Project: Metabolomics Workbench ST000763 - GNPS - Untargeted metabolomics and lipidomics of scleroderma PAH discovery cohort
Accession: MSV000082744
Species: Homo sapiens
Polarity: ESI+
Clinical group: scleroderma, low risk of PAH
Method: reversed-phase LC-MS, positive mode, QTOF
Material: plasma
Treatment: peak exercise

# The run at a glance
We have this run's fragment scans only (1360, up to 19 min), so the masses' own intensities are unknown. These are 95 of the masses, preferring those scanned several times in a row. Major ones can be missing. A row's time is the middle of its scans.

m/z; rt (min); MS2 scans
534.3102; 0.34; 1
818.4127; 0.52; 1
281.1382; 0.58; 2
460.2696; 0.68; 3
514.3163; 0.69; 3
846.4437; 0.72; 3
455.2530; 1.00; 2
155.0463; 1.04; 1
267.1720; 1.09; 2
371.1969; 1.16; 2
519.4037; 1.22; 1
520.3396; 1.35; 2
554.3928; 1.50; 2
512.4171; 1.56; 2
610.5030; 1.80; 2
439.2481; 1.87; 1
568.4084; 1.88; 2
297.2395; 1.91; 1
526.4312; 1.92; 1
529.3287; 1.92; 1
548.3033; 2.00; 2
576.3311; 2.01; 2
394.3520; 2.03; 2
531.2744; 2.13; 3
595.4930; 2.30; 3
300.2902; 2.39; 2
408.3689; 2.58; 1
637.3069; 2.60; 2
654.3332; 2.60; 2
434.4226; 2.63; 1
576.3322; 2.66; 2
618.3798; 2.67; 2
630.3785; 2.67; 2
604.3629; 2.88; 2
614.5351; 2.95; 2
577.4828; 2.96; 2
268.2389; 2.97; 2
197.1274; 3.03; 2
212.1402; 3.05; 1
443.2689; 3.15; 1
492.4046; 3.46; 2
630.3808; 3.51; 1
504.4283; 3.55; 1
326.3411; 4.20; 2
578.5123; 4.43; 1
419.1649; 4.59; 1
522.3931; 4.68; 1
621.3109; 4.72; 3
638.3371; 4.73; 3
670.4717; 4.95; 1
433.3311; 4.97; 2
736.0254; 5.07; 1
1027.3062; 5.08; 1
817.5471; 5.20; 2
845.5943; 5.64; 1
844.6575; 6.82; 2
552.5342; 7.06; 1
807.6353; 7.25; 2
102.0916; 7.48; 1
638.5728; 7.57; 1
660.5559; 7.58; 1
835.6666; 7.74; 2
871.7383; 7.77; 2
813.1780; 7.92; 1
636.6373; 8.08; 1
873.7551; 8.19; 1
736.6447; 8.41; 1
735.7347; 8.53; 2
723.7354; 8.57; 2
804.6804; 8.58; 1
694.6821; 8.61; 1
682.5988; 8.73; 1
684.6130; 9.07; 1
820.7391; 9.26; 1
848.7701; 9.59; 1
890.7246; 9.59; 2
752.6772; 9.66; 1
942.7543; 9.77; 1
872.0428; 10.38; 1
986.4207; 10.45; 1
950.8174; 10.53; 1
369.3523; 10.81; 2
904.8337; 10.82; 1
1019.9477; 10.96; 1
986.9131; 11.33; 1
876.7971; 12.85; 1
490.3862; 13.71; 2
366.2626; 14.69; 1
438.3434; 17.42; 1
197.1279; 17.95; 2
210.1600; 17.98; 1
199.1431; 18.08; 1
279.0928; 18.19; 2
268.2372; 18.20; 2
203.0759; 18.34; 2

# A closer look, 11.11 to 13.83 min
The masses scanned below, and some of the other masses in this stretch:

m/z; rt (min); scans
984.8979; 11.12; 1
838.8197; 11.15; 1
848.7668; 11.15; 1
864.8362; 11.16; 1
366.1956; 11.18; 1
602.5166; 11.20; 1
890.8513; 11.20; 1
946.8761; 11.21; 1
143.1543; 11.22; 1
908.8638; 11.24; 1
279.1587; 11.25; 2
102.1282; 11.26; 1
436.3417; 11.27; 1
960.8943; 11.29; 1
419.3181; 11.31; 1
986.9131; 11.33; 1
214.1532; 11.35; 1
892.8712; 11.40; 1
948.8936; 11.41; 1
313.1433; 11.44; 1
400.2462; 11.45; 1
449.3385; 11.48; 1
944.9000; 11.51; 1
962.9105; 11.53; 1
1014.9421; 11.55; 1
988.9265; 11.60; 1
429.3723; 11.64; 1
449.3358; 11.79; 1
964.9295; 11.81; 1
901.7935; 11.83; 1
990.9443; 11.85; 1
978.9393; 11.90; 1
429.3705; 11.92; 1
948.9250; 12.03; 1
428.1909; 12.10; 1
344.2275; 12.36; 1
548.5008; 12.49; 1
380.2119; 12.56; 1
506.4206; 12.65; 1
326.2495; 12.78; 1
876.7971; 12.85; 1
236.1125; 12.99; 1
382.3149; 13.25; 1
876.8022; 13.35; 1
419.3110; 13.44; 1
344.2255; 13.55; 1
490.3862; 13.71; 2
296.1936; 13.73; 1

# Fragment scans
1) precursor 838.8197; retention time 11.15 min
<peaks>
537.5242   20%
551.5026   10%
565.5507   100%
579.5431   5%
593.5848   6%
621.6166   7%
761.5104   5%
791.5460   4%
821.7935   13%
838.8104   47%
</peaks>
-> Composition C53H108NO5+; not identified further. This scan alone may not settle the call.

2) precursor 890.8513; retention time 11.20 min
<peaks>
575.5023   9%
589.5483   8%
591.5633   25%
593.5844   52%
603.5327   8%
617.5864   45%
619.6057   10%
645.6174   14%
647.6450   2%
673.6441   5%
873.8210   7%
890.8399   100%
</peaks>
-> Best ion formula, uncertain: C57H112NO5+. Another ion of the same compound would help confirm this. Estimated probability 0.54.
Annotated peaks:
  593.5844 = C39H77O3+
  617.5864 = C41H77O3+
  619.6057 = C41H79O3+
  645.6174 = C43H81O3+

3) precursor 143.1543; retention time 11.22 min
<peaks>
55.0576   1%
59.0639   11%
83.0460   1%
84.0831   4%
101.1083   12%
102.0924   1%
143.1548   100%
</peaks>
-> Likely formula C8H18N2 ([M+H]+, ion C8H19N2+).

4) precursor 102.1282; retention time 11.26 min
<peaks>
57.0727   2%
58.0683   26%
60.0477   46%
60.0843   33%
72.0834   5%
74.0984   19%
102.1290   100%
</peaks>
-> Best ion formula, uncertain: C6H16N+. Much of the strong signal is not assigned to this ion.

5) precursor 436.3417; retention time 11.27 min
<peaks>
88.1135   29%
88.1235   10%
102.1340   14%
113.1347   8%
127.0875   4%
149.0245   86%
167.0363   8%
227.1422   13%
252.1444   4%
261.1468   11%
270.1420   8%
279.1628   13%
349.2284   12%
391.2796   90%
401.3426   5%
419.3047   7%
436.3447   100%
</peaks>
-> Composition C26H46NO4+; not identified further. This scan alone may not settle the call.

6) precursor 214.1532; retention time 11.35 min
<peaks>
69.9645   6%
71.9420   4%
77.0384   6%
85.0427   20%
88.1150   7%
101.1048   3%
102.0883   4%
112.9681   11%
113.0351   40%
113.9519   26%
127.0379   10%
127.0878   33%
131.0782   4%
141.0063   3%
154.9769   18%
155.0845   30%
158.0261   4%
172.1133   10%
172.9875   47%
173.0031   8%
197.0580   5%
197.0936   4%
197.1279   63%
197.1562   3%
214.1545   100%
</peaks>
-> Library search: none. No confident formula. Mass differences fit NH3 to 197.1279.

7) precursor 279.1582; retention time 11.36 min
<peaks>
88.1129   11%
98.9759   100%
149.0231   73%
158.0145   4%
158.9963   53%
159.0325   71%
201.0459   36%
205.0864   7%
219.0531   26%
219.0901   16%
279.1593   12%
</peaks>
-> Likely calcium adduct ion: CaC10H27N2O4+. Estimated probability 0.73.

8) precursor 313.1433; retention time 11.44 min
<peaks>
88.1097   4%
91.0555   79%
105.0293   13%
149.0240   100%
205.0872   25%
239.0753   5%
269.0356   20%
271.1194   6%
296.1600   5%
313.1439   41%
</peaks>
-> [M+H]+ of C19H20O4; probably Benzyl butyl phthalate, CCCCOC(=O)c1ccccc1C(=O)OCc1ccccc1 or a near isomer. This scan alone may not settle the call. Estimated probability 0.85.
Annotated peaks:
  149.0240 = C8H5O3+ loss of C11H16O
  205.0872 = C12H13O3+ loss of C7H8O
  313.1439 = C19H21O4+ (precursor)

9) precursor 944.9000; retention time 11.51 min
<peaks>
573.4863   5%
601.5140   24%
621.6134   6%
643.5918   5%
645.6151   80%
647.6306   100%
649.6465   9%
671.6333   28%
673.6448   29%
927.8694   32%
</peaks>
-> Composition C61H118NO5+; not identified further. Another ion of the same compound would help confirm this.

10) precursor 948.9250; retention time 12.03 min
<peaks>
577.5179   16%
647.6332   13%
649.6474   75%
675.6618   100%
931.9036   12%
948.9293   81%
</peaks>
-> Composition C61H122NO5+; not identified further.

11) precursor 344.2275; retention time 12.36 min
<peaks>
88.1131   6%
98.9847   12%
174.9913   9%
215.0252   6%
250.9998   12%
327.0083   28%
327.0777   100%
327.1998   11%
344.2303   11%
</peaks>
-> Best ion formula, uncertain: C14H34NO8+. This spectrum alone may not be enough to confirm it. Much of the strong signal is not assigned to this ion.

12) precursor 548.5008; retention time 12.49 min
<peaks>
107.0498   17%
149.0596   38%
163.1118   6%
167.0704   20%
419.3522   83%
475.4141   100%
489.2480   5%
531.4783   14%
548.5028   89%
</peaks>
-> [M+NH4]+ of C35H62O3; probably Irganox 1076, CCCCCCCCCCCCCCCCCCOC(=O)CCc1cc(C(C)(C)C)c(O)c(C(C)(C)C)c1 or a near isomer. Estimated probability 0.87.
Annotated peaks:
  107.0498 = C7H7O+
  149.0596 = C9H9O2+
  163.1118 = C11H15O+
  167.0704 = C9H11O3+
  419.3522 = C27H47O3+ loss of C8H19N
  475.4141 = C31H55O3+ loss of C4H11N
  531.4783 = C35H63O3+ loss of NH3
  548.5028 = C35H66NO3+ (precursor)
Ranked candidates for C35H62O3 [M+NH4]+:
  Irganox 1076, CCCCCCCCCCCCCCCCCCOC(=O)CCc1cc(C(C)(C)C)c(O)c(C(C)(C)C)c1 0.45
  octadecyl 3-(2,3-ditert-butyl-4-hydroxyphenyl)propanoate, CCCCCCCCCCCCCCCCCCOC(=O)CCc1ccc(O)c(C(C)(C)C)c1C(C)(C)C 0.03
  not listed 0.52

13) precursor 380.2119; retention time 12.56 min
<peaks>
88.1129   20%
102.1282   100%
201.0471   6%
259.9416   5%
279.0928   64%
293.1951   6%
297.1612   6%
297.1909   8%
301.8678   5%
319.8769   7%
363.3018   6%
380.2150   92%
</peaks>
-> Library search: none. No confident formula. Low-mass fragments fit 102.1282 C6H16N+, 88.1129 C5H14N+.

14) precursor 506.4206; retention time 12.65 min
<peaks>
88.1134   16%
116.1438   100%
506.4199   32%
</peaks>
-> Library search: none. Tentative formulas, best first: C31H56NO4+ 0.63. Low-mass fragments fit 116.1438 C7H18N+.

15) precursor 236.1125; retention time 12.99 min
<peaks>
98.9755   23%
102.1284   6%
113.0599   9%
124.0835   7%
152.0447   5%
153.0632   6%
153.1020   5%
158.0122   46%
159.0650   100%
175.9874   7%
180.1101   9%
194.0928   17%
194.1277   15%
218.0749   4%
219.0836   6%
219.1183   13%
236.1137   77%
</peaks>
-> [M+NH4]+ of C9H14O6; probably triacetin, CC(=O)OCC(COC(C)=O)OC(C)=O or a near isomer.

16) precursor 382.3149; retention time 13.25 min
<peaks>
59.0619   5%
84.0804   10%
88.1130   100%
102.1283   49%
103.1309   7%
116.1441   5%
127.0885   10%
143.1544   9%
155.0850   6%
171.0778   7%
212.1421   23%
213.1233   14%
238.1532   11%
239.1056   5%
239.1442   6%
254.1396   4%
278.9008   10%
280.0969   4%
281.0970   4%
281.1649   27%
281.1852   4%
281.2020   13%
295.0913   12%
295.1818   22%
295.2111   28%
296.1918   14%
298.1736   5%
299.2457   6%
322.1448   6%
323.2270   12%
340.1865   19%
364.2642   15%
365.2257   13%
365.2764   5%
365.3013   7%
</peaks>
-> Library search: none. No confident formula. Low-mass fragments fit 155.0850 C12H11+, 143.1544 C8H19N2+, 102.1283 C6H16N+, 88.1130 C5H14N+, 84.0804 C5H10N+.

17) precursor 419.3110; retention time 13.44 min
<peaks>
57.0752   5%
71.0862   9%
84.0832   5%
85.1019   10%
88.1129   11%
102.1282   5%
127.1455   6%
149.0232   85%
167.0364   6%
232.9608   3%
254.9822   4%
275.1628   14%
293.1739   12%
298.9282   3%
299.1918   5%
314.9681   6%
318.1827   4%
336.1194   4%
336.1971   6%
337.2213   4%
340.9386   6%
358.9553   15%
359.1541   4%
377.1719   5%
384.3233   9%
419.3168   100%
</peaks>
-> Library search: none. No confident formula. Low-mass fragments fit 102.1282 C6H16N+, 88.1129 C5H14N+, 85.1019 C6H13+, 71.0862 C5H11+.

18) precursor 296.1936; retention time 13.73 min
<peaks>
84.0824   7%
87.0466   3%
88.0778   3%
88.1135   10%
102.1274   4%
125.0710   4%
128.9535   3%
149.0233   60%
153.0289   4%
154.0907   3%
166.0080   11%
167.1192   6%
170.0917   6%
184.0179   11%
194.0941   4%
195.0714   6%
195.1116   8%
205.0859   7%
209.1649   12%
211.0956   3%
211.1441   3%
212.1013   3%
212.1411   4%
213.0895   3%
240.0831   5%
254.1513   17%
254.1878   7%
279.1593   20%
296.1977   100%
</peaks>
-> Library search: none. No confident formula. Low-mass fragments fit 102.1274 C6H16N+.

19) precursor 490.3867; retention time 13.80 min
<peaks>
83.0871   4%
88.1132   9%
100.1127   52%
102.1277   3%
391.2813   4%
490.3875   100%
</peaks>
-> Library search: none. No confident formula. Low-mass fragments fit 102.1277 C6H16N+, 100.1127 C6H14N+.

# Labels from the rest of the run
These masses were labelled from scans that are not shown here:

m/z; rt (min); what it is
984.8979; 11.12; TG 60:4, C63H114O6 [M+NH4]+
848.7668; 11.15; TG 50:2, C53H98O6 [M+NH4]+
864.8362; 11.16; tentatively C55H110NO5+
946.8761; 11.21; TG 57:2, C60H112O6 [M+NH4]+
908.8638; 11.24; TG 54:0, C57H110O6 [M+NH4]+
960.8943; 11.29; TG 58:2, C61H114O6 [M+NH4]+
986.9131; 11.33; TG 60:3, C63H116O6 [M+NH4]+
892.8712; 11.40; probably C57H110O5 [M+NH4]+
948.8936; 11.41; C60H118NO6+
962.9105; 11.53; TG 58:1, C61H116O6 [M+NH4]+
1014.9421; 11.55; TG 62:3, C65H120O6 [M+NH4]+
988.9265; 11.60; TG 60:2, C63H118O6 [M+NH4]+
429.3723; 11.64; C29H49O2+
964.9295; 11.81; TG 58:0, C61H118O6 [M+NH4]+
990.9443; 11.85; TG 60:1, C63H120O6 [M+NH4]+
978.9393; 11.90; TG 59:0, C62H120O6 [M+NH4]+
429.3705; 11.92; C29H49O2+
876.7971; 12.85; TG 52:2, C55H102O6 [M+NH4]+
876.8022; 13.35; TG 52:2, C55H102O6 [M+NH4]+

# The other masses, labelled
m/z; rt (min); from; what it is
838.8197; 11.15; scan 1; probably C53H108NO5+
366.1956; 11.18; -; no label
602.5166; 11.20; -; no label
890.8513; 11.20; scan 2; tentatively C57H112NO5+
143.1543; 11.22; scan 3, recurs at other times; probably C8H18N2 [M+H]+ (perhaps background, or a peak's tail)
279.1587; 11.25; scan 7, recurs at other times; probably a calcium adduct ion (perhaps background, or a peak's tail)
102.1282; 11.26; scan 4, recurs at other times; tentatively C6H16N+ (the spectrum may be mixed) (perhaps background, or a peak's tail)
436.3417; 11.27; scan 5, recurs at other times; probably C26H46NO4+ (perhaps background, or a peak's tail)
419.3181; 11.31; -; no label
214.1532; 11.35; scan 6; no label
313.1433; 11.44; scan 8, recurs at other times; likely Benzyl butyl phthalate or an isomer, C19H20O4 [M+H]+, usually a lab contaminant (perhaps background, or a peak's tail)
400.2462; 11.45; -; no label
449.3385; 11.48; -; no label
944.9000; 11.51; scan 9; probably C61H118NO5+
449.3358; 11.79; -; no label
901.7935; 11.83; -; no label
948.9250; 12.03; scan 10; probably C61H122NO5+
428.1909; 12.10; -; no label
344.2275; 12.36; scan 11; tentatively C14H34NO8+ (the spectrum may be mixed)
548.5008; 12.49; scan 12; likely Irganox 1076 or an isomer, C35H62O3 [M+NH4]+, usually a lab contaminant
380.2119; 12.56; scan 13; no label
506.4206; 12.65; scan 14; no label
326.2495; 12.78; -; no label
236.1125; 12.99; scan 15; likely triacetin or an isomer, C9H14O6 [M+NH4]+
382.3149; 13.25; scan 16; no label
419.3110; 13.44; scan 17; no label
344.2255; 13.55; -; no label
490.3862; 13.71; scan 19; no label
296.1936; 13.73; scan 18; no label